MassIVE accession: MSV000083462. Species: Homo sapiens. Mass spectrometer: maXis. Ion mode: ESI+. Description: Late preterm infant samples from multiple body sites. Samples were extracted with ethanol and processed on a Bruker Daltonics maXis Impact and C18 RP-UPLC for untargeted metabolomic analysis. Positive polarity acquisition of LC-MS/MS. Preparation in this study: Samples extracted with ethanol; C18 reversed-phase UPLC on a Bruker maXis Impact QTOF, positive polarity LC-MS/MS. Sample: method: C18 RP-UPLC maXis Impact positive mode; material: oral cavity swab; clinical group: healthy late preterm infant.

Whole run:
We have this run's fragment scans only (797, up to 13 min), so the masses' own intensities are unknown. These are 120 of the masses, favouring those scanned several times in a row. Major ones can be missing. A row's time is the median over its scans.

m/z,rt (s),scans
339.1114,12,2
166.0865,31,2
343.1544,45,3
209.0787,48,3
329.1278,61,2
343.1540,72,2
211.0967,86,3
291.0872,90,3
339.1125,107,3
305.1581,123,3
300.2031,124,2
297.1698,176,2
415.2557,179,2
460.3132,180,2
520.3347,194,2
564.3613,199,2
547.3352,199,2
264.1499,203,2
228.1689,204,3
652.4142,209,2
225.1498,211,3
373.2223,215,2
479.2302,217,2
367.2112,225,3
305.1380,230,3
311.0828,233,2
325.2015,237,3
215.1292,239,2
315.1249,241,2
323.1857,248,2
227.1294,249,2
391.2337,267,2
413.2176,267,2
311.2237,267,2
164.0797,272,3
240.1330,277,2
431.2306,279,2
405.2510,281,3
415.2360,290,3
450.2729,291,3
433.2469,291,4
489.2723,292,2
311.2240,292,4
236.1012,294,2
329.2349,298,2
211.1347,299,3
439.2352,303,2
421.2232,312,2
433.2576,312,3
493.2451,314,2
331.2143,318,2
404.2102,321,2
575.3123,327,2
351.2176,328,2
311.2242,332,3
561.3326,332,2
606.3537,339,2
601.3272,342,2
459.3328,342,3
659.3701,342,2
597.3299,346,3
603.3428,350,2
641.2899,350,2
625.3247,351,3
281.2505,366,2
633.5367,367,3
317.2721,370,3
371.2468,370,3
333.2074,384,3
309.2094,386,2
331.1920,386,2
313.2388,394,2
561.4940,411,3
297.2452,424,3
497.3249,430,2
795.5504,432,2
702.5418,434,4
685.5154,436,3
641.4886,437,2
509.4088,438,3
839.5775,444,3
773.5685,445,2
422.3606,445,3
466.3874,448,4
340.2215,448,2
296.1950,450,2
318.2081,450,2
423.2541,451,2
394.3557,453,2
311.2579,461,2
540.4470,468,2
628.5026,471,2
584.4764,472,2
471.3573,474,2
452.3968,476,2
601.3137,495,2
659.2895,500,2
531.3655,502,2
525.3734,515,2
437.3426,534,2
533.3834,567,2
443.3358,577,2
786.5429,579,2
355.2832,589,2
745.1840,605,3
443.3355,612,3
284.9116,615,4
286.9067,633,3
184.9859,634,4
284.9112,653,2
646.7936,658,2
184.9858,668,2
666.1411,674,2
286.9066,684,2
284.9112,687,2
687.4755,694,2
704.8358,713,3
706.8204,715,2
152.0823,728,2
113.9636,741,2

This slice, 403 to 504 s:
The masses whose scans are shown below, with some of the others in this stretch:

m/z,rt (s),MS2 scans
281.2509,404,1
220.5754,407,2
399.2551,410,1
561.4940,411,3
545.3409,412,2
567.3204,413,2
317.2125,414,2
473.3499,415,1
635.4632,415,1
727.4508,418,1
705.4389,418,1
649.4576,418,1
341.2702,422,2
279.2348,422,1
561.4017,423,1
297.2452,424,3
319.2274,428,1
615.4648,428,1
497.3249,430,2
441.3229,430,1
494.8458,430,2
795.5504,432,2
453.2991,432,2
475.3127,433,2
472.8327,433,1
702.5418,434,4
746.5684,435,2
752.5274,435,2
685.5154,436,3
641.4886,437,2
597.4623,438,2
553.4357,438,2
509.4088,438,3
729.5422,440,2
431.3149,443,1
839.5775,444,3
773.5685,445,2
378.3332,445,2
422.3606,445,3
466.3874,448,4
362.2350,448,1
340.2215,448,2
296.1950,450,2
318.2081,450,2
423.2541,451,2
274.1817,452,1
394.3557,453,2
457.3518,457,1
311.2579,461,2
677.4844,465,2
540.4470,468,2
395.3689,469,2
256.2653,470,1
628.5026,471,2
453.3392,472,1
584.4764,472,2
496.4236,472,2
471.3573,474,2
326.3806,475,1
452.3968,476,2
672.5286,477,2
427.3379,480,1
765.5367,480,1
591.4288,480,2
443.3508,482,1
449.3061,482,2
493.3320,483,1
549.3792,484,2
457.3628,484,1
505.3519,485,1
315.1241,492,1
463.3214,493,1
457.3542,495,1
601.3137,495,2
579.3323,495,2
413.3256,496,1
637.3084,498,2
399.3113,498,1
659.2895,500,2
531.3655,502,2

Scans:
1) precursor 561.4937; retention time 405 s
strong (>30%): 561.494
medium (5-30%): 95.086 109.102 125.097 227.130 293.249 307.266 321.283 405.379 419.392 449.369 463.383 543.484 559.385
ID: Best ion formula, uncertain: C36H65O4+. A better scan would help confirm this.
Annotated peaks: 561.494 = C36H65O4+ (precursor); 543.484 = C36H63O3+ (loss of H2O); 463.383 = C29H51O4+ (loss of C7H14); 419.392 = C28H51O2+; 321.283 = C21H37O2+; 307.266 = C20H35O2+; 293.249 = C19H33O2+; 227.130 = C12H19O4+; 125.097 = C8H13O+; 109.102 = C8H13+; 95.086 = C7H11+

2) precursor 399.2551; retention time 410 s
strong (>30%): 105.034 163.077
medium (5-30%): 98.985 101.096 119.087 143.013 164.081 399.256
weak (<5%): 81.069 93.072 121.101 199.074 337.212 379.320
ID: Tentatively Tri(butoxyethyl)phosphate, CCCCOCCOP(=O)(OCCOCCCC)OCCOCCCC (C18H39O7P, [M+H]+). A better scan would help confirm this.
Annotated peaks: 337.212 = C16H34O5P+ (loss of C2H6O2); 163.077 = C10H11O2+; 121.101 = C9H13+; 119.087 = C9H11+; 105.034 = C7H5O+; 101.096 = C6H13O+; 98.985 = H4O4P+; 81.069 = C6H9+
Structure candidates for C18H39O7P [M+H]+, most likely first: Tri(butoxyethyl)phosphate, CCCCOCCOP(=O)(OCCOCCCC)OCCOCCCC 69%; tris[1-(2-methylpropoxy)ethyl] phosphate, CC(C)COC(C)OP(=O)(OC(C)OCC(C)C)OC(C)OCC(C)C 3%; tris[2-(2-methylpropoxy)ethyl] phosphate, CC(C)COCCOP(=O)(OCCOCC(C)C)OCCOCC(C)C 3%; none of these 25%

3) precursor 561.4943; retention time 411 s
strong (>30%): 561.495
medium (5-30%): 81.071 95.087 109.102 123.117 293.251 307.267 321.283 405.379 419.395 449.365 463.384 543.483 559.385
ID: Best ion formula, uncertain: C36H65O4+.
Annotated peaks: 561.495 = C36H65O4+ (precursor); 543.483 = C36H63O3+ (loss of H2O); 463.384 = C29H51O4+ (loss of C7H14); 449.365 = C28H49O4+; 321.283 = C21H37O2+; 307.267 = C20H35O2+; 293.251 = C19H33O2+; 123.117 = C9H15+; 109.102 = C8H13+; 95.087 = C7H11+; 81.071 = C6H9+

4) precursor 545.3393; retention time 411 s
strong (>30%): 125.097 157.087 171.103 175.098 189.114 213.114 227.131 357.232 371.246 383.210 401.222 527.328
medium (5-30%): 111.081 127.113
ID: Neutral losses: H2O to 527.328. Formula candidates: C34H45N2O4+ 0.17.

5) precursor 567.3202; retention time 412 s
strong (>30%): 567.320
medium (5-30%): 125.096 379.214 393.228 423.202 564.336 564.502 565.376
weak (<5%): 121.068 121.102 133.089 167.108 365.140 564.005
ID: Small ions: 121.102 C9H13+.

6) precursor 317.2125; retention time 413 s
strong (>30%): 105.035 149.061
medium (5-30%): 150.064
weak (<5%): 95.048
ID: Best ion formula, uncertain: C18H30NaO3+. Another ion of the same compound would help confirm this.
Annotated peaks: 149.061 = C9H9O2+; 105.035 = C7H5O+

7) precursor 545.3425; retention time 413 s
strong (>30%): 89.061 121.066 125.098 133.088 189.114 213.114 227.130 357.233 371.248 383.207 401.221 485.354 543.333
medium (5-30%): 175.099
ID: Small ions: 125.098 C8H13O+, 89.061 C4H9O2+. Often a marker: 89.061 (polyethylene glycol unit); isomers are possible.

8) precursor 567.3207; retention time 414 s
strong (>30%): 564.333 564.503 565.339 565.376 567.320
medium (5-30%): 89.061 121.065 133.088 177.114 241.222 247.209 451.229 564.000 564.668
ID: Small ions: 89.061 C4H9O2+. Often a marker: 89.061 (polyethylene glycol unit); isomers are possible.

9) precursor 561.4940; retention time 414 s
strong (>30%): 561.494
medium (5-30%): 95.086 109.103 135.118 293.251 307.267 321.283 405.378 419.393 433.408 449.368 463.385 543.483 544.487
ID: Best ion formula, uncertain: C36H65O4+.
Annotated peaks: 561.494 = C36H65O4+ (precursor); 543.483 = C36H63O3+ (loss of H2O); 463.385 = C29H51O4+ (loss of C7H14); 449.368 = C28H49O4+; 433.408 = C29H53O2+; 419.393 = C28H51O2+; 405.378 = C27H49O2+; 307.267 = C20H35O2+; 293.251 = C19H33O2+; 135.118 = C10H15+; 109.103 = C8H13+; 95.086 = C7H11+

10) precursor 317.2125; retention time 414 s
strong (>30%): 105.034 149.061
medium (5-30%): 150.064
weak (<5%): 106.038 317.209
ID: Best ion formula, uncertain: C18H30NaO3+. Another ion of the same compound would help confirm this.
Annotated peaks: 317.209 = C18H30NaO3+ (precursor); 149.061 = C9H9O2+; 105.034 = C7H5O+

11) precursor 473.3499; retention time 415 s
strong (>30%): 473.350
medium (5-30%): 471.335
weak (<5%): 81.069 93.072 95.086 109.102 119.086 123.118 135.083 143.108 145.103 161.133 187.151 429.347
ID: Small ions: 123.118 C9H15+, 95.086 C7H11+, 93.072 C7H9+.

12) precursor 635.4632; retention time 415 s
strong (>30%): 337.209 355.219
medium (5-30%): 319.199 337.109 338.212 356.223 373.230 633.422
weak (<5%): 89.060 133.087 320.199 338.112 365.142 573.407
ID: Formula candidates: C36H63N2O7+ 0.51. If right, neutral C36H62N2O7, [M+H]+. If C36H63N2O7+: peaks explained: 373.230 C18H33N2O6+, 355.219 C18H31N2O5+.

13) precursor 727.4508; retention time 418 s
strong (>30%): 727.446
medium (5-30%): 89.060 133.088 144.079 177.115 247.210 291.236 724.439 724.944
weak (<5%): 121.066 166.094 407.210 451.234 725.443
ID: Small ions: 89.060 C4H9O2+. Often a marker: 89.060 (polyethylene glycol unit); isomers are possible.

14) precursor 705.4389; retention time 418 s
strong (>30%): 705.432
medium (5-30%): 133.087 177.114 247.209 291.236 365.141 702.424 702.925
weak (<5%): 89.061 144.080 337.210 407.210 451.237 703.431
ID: Small ions: 89.061 C4H9O2+. Often a marker: 89.061 (polyethylene glycol unit); isomers are possible.

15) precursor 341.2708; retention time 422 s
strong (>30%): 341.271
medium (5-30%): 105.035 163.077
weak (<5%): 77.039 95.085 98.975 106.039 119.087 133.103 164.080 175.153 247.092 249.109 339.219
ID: Formula candidates: C20H37O4+ 0.57. If right, neutral C20H36O4, [M+H]+. If C20H37O4+: assigned ions: 163.077 C10H11O2+, 105.035 C7H5O+.

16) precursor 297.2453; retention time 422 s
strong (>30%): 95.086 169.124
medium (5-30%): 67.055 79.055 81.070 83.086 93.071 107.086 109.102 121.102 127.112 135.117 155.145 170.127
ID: The ion is C18H33O3+. A better scan would help confirm this.
Annotated peaks: 169.124 = C10H17O2+; 155.145 = C10H19O+; 135.117 = C10H15+; 127.112 = C8H15O+; 121.102 = C9H13+; 109.102 = C8H13+; 107.086 = C8H11+; 95.086 = C7H11+; 93.071 = C7H9+; 83.086 = C6H11+; 81.070 = C6H9+; 79.055 = C6H7+; 67.055 = C5H7+

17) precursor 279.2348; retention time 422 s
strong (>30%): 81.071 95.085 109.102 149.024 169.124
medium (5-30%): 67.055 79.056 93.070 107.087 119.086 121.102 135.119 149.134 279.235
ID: Best ion formula, uncertain: C18H31O2+. A better scan would help confirm this.
Annotated peaks: 279.235 = C18H31O2+ (precursor); 169.124 = C10H17O2+; 149.134 = C11H17+; 135.119 = C10H15+; 121.102 = C9H13+; 119.086 = C9H11+; 109.102 = C8H13+; 107.087 = C8H11+; 95.085 = C7H11+; 93.070 = C7H9+; 81.071 = C6H9+; 79.056 = C6H7+; 67.055 = C5H7+

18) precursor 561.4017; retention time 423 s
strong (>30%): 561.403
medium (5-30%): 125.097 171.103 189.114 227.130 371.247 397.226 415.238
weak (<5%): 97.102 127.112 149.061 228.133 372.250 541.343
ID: Small ions: 97.102 C7H13+.

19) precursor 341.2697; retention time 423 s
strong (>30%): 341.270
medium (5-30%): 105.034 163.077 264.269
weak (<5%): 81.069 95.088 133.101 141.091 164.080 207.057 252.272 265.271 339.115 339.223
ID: Formula candidates: C20H37O4+ 0.70. If right, neutral C20H36O4, [M+H]+. If C20H37O4+: fragments: 163.077 C10H11O2+, 105.034 C7H5O+, 95.088 C7H11+, 81.069 C6H9+.

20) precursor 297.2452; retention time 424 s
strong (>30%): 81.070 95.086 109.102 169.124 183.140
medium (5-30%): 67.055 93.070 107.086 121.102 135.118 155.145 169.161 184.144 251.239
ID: The ion is C18H33O3+. A better scan would help confirm this.
Annotated peaks: 251.239 = C17H31O+ (loss of CH2O2); 183.140 = C11H19O2+; 169.161 = C11H21O+; 169.124 = C10H17O2+; 155.145 = C10H19O+; 135.118 = C10H15+; 121.102 = C9H13+; 109.102 = C8H13+; 107.086 = C8H11+; 95.086 = C7H11+; 93.070 = C7H9+; 81.070 = C6H9+; 67.055 = C5H7+

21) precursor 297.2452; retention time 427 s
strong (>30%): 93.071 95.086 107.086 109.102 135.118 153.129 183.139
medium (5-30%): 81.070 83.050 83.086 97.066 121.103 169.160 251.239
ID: The ion is C18H33O3+.
Annotated peaks: 251.239 = C17H31O+ (loss of CH2O2); 183.139 = C11H19O2+; 169.160 = C11H21O+; 153.129 = C10H17O+; 135.118 = C10H15+; 121.103 = C9H13+; 109.102 = C8H13+; 107.086 = C8H11+; 97.066 = C6H9O+; 95.086 = C7H11+; 93.071 = C7H9+; 83.086 = C6H11+; 83.050 = C5H7O+; 81.070 = C6H9+

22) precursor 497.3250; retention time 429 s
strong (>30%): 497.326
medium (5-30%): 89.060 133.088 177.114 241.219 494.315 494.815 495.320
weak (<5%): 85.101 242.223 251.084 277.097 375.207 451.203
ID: Small ions: 89.060 C4H9O2+, 85.101 C6H13+. Often a marker: 89.060 (polyethylene glycol unit); isomers are possible.

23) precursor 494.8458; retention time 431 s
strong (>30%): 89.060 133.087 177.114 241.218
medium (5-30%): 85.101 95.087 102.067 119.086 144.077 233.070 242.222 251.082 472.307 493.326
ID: Small ions: 95.087 C7H11+, 89.060 C4H9O2+, 85.101 C6H13+. Often a marker: 89.060 (polyethylene glycol unit); isomers are possible.

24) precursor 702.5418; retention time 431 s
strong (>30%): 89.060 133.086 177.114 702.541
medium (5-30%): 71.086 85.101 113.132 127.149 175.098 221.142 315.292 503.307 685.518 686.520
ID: [M+NH4]+ of C35H72O12; a weak lead is CCCCCCCCCCCCCOCCOCCOCCOCCOCCOCCOCCOCCOCCOCCOCCO or something close to it.
Annotated peaks: 702.541 = C35H76NO12+ (precursor); 685.518 = C35H73O12+ (loss of NH3); 503.307 = C22H47O12+; 315.292 = C19H39O3+; 177.114 = C8H17O4+; 175.098 = C8H15O4+; 133.086 = C6H13O3+; 127.149 = C9H19+; 113.132 = C8H17+; 89.060 = C4H9O2+; 85.101 = C6H13+; 71.086 = C5H11+
Structure candidates for C35H72O12 [M+NH4]+, most likely first: CCCCCCCCCCCCCOCCOCCOCCOCCOCCOCCOCCOCCOCCOCCOCCO 41%; CC(C)CCCCCCCCCCOCCOCCOCCOCCOCCOCCOCCOCCOCCOCCOCCO 7%; none of these 52%

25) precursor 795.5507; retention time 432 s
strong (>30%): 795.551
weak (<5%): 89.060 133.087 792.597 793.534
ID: Best ion formula, uncertain: C39H80NaO14+. Another ion of the same compound would help confirm this.

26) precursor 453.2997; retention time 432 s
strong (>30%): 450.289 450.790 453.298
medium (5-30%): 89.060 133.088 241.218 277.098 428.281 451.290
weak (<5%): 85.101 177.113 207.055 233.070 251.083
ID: Small ions: 89.060 C4H9O2+, 85.101 C6H13+. Often a marker: 89.060 (polyethylene glycol unit); isomers are possible.

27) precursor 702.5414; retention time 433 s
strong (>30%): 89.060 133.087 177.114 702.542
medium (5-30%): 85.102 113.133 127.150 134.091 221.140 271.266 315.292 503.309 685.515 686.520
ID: [M+NH4]+ of C35H72O12; a weak lead is CCCCCCCCCCCCCOCCOCCOCCOCCOCCOCCOCCOCCOCCOCCOCCO or something close to it. Likely class: Organooxygen compounds. A better scan would help confirm this.
Annotated peaks: 702.542 = C35H76NO12+ (precursor); 685.515 = C35H73O12+ (loss of NH3); 503.309 = C22H47O12+; 315.292 = C19H39O3+; 271.266 = C17H35O2+; 221.140 = C10H21O5+; 177.114 = C8H17O4+; 133.087 = C6H13O3+; 127.150 = C9H19+; 113.133 = C8H17+; 89.060 = C4H9O2+; 85.102 = C6H13+
Structure candidates for C35H72O12 [M+NH4]+, most likely first: CCCCCCCCCCCCCOCCOCCOCCOCCOCCOCCOCCOCCOCCOCCOCCO 37%; CC(C)CCCCCCCCCCOCCOCCOCCOCCOCCOCCOCCOCCOCCOCCOCCO 6%; none of these 57%

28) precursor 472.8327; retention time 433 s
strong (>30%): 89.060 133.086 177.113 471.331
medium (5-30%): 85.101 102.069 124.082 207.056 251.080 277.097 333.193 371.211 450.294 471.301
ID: Small ions: 89.060 C4H9O2+, 85.101 C6H13+. Often a marker: 89.060 (polyethylene glycol unit); isomers are possible.

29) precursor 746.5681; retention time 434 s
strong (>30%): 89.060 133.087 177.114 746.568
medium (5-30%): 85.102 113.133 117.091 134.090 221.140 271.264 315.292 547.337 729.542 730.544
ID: Best ion formula, uncertain: C37H80NO13+. A better scan would help confirm this.
Annotated peaks: 746.568 = C37H80NO13+ (precursor); 729.542 = C37H77O13+ (loss of NH3); 547.337 = C24H51O13+; 315.292 = C19H39O3+; 271.264 = C17H35O2+; 221.140 = C10H21O5+; 177.114 = C8H17O4+; 133.087 = C6H13O3+; 117.091 = C6H13O2+; 113.133 = C8H17+; 89.060 = C4H9O2+; 85.102 = C6H13+
Structure candidates for C37H76O13 [M+NH4]+, most likely first: CCCCCCCCCCCCCOCCOCCOCCOCCOCCOCCOCCOCCOCCOCCOCCOCCO 24%; none of these 76%

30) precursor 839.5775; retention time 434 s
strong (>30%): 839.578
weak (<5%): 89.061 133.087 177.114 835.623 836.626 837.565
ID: Best ion formula, uncertain: C41H84NaO15+. A better scan would help confirm this.
Annotated peaks: 839.578 = C41H84NaO15+ (precursor); 177.114 = C8H17O4+; 133.087 = C6H13O3+; 89.061 = C4H9O2+
Structure candidates for C41H84O15 [M+Na]+, most likely first: CCCCCCCCCCCCCOCCOCCOCCOCCOCCOCCOCCOCCOCCOCCOCCOCCOCCOCCO 25%; CC(C)CCCCCCCCCCOCCOCCOCCOCCOCCOCCOCCOCCOCCOCCOCCOCCOCCOCCO 3%; none of these 72%

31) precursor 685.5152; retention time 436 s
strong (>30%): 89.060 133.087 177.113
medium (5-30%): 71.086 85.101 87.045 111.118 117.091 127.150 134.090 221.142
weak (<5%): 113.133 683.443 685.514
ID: Comes out with scan 24, and together they fit one molecule, C35H72O12, as [M+NH4]+ there and [M+H]+ here. [M+H]+ of C35H72O12; a weak lead is CCCCCCCCCCCCCOCCOCCOCCOCCOCCOCCOCCOCCOCCOCCOCCO or something close to it.
Annotated peaks: 685.514 = C35H73O12+ (precursor); 177.113 = C8H17O4+; 133.087 = C6H13O3+; 127.150 = C9H19+; 117.091 = C6H13O2+; 113.133 = C8H17+; 111.118 = C8H15+; 89.060 = C4H9O2+; 87.045 = C4H7O2+; 85.101 = C6H13+; 71.086 = C5H11+
Structure candidates for C35H72O12 [M+H]+, most likely first: CCCCCCCCCCCCCOCCOCCOCCOCCOCCOCCOCCOCCOCCOCCOCCO 42%; CC(C)CCCCCCCCCCOCCOCCOCCOCCOCCOCCOCCOCCOCCOCCOCCO 5%; none of these 53%

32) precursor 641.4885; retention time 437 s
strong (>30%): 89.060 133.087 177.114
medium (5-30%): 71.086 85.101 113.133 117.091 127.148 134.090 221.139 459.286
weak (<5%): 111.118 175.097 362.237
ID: Ion C33H69O11+, likely [M+H]+ of C33H68O11; structure open. A better scan would help confirm this.
Annotated peaks: 459.286 = C20H43O11+; 221.139 = C10H21O5+; 177.114 = C8H17O4+; 175.097 = C8H15O4+; 133.087 = C6H13O3+; 127.148 = C9H19+; 117.091 = C6H13O2+; 113.133 = C8H17+; 111.118 = C8H15+; 89.060 = C4H9O2+; 85.101 = C6H13+; 71.086 = C5H11+
Structure candidates for C33H68O11 [M+H]+, most likely first: C13-Alcohol-10-ethoxylate, CCCCCCCCCCCCCOCCOCCOCCOCCOCCOCCOCCOCCOCCOCCO 27%; none of these 73%

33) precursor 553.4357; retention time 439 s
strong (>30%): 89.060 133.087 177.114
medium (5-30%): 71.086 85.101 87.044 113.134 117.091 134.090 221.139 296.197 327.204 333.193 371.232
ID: Ion C29H61O9+, likely [M+H]+ of C29H60O9; structure open. Likely class: Organooxygen compounds. A better scan would help confirm this.
Annotated peaks: 371.232 = C16H35O9+; 327.204 = C14H31O8+; 221.139 = C10H21O5+; 177.114 = C8H17O4+; 133.087 = C6H13O3+; 117.091 = C6H13O2+; 113.134 = C8H17+; 89.060 = C4H9O2+; 87.044 = C4H7O2+; 85.101 = C6H13+; 71.086 = C5H11+
Structure candidates for C29H60O9 [M+H]+, most likely first: CCCCCCCCCCCCCOCCOCCOCCOCCOCCOCCOCCOCCO 19%; none of these 81%

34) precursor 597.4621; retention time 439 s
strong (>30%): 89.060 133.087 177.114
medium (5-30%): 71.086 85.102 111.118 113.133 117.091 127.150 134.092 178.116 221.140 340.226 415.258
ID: Ion C31H65O10+, likely [M+H]+ of C31H64O10; structure open. Likely class: Organooxygen compounds. A better scan would help confirm this.
Annotated peaks: 415.258 = C18H39O10+; 221.140 = C10H21O5+; 177.114 = C8H17O4+; 133.087 = C6H13O3+; 127.150 = C9H19+; 117.091 = C6H13O2+; 113.133 = C8H17+; 111.118 = C8H15+; 89.060 = C4H9O2+; 85.102 = C6H13+; 71.086 = C5H11+
Structure candidates for C31H64O10 [M+H]+, most likely first: CCCCCCCCCCCCCOCCOCCOCCOCCOCCOCCOCCOCCOCCO 21%; CC(C)CCCCCCCCCCOCCOCCOCCOCCOCCOCCOCCOCCOCCO 3%; CCCCCCCCCCC(C)COCCOCCOCCOCCOCCOCCOCCOCCOCCO 3%; none of these 73%

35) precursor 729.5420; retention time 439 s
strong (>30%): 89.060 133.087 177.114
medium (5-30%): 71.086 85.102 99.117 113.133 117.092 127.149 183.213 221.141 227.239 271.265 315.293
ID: Best ion formula, uncertain: C37H77O13+. Another ion of the same compound would help confirm this.
Annotated peaks: 315.293 = C19H39O3+; 271.265 = C17H35O2+; 227.239 = C15H31O+; 221.141 = C10H21O5+; 183.213 = C13H27+; 177.114 = C8H17O4+; 133.087 = C6H13O3+; 127.149 = C9H19+; 117.092 = C6H13O2+; 113.133 = C8H17+; 99.117 = C7H15+; 89.060 = C4H9O2+; 85.102 = C6H13+; 71.086 = C5H11+

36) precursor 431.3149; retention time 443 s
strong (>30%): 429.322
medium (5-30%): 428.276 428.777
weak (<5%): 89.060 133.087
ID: Best ion formula, uncertain: C25H44NaO4+. Another ion of the same compound would help confirm this. Much of the strong signal is not assigned to this ion.

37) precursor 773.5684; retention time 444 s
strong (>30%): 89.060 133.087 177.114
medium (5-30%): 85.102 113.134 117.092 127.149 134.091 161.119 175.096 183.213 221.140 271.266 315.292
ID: Best ion formula, uncertain: C39H81O14+. Another ion of the same compound would help confirm this.
Annotated peaks: 315.292 = C19H39O3+; 271.266 = C17H35O2+; 221.140 = C10H21O5+; 177.114 = C8H17O4+; 175.096 = C8H15O4+; 161.119 = C8H17O3+; 133.087 = C6H13O3+; 127.149 = C9H19+; 117.092 = C6H13O2+; 113.134 = C8H17+; 89.060 = C4H9O2+; 85.102 = C6H13+

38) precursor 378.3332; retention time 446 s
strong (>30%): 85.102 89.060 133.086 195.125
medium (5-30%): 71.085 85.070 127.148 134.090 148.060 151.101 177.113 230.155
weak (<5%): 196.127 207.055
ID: Small ions: 127.148 C9H19+, 89.060 C4H9O2+, 85.102 C6H13+, 71.085 C5H11+. Often a marker: 89.060 (polyethylene glycol unit); isomers are possible.

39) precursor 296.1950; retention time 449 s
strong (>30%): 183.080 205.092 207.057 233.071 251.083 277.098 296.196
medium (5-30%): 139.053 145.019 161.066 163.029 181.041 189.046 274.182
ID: Unknown.

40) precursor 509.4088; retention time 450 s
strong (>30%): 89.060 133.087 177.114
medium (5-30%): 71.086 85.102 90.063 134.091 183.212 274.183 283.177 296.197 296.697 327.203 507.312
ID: Ion C27H57O8+, likely [M+H]+ of C27H56O8; structure open. A better scan would help confirm this.
Annotated peaks: 327.203 = C14H31O8+; 283.177 = C12H27O7+; 183.212 = C13H27+; 85.102 = C6H13+; 71.086 = C5H11+
Structure candidates for C27H56O8 [M+H]+, most likely first: CCCCCCCCCCCCCOCCOCCOCCOCCOCCOCCOCCO 10%; CC(C)CCCCCCCCCCOCCOCCOCCOCCOCCOCCOCCO 8%; none of these 82%

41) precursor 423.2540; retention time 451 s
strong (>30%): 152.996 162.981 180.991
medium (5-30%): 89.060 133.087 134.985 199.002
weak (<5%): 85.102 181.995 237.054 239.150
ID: Best ion formula, uncertain: C20H40O7P+. A better scan would help confirm this.
Annotated peaks: 180.991 = C4H6O6P+; 162.981 = C4H4O5P+; 152.996 = C3H6O5P+; 134.985 = C3H4O4P+; 133.087 = C6H13O3+; 89.060 = C4H9O2+
Structure candidates for C20H39O7P [M+H]+, most likely first: dibutyl 2-dibutoxyphosphorylbutanedioate, CCCCOC(=O)CC(C(=O)OCCCC)P(=O)(OCCCC)OCCCC 33%; none of these 67%

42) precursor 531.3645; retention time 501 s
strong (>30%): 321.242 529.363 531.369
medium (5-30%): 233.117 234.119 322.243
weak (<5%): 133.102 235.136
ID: The ion is C30H52NaO6+. A better scan would help confirm this.

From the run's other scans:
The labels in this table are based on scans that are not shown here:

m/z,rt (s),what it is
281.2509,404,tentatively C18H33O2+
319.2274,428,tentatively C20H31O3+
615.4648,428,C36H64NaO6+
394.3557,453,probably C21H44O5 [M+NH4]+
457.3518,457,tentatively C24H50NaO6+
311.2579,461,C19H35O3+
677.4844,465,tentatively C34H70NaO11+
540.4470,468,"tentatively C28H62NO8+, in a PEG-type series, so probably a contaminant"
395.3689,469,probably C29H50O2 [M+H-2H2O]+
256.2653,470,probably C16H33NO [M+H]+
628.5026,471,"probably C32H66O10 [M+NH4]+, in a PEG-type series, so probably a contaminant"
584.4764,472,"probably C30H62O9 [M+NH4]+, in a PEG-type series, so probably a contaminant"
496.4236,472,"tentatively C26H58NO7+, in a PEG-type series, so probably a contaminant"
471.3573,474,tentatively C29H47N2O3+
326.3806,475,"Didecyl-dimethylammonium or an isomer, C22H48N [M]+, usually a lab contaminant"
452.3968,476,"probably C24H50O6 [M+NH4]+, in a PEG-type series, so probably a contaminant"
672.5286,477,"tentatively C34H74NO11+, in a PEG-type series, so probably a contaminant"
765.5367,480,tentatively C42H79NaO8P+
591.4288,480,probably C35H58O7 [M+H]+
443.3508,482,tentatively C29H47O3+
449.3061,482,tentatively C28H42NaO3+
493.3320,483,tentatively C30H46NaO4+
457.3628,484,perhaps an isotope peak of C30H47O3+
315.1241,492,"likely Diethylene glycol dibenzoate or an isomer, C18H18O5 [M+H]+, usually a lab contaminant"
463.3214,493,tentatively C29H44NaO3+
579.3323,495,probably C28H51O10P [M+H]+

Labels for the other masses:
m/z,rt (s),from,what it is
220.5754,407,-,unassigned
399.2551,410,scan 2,"tentatively Tri(butoxyethyl)phosphate, C18H39O7P [M+H]+, usually a lab contaminant"
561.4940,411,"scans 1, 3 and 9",tentatively C36H65O4+
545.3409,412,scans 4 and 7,unassigned
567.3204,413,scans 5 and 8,unassigned
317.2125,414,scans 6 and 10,tentatively C18H30NaO3+
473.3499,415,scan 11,unassigned
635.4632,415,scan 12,unassigned
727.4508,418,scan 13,unassigned
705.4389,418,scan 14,unassigned
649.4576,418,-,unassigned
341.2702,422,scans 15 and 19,unassigned
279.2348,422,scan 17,tentatively C18H31O2+
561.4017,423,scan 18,unassigned
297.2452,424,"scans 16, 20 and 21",probably C18H33O3+
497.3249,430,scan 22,unassigned
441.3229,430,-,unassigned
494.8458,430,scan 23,unassigned
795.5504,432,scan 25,tentatively C39H80NaO14+
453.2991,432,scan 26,unassigned
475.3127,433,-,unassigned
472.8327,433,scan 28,unassigned
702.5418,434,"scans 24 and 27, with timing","probably [M+NH4]+ of the molecule that gives 685.5154 (C35H72O12), usually a lab contaminant"
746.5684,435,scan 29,tentatively C37H80NO13+
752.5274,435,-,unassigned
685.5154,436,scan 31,"tentatively CCCCCCCCCCCCCOCCOCCOCCOCCOCCOCCOCCOCCOCCOCCOCCO or an isomer, C35H72O12 [M+H]+, usually a lab contaminant"
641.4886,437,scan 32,"probably C33H68O11 [M+H]+, in a PEG-type series, so probably a contaminant"
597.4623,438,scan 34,"probably C31H64O10 [M+H]+, in a PEG-type series, so probably a contaminant"
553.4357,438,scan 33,"probably C29H60O9 [M+H]+, in a PEG-type series, so probably a contaminant"
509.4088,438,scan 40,"probably C27H56O8 [M+H]+, in a PEG-type series, so probably a contaminant"
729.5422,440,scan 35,"tentatively C37H77O13+, in a PEG-type series, so probably a contaminant"
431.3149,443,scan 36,tentatively C25H44NaO4+ (the spectrum may be mixed)
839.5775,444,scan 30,tentatively C41H84NaO15+
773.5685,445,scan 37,"tentatively C39H81O14+, in a PEG-type series, so probably a contaminant"
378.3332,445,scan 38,unassigned
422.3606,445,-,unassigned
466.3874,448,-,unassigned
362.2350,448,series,"likely a PEG-type polymer or detergent, in a series with steps of C2H4O"
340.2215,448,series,"likely a PEG-type polymer or detergent, in a series with steps of C2H4O"
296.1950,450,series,"likely a PEG-type polymer or detergent, in a series with steps of C2H4O"
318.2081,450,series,"likely a PEG-type polymer or detergent, in a series with steps of C2H4O"
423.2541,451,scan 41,tentatively C20H40O7P+
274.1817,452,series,"likely a PEG-type polymer or detergent, in a series with steps of C2H4O"
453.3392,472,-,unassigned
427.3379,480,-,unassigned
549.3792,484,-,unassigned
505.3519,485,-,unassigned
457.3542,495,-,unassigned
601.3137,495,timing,probably [M+Na]+ of the molecule that gives 579.3323 (C28H51O10P)
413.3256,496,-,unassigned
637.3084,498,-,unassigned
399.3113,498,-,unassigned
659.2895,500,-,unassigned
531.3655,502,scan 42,probably C30H52NaO6+

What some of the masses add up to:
- At 436 s, 2 masses probably come from one molecule, tentatively CCCCCCCCCCCCCOCCOCCOCCOCCOCCOCCOCCOCCOCCOCCOCCO or an isomer (C35H72O12), usually a lab contaminant: 685.5154 [M+H]+ and 702.5418 [M+NH4]+.
- At 495 s, 2 masses probably come from one molecule, C28H51O10P: 579.3323 [M+H]+ and 601.3137 [M+Na]+.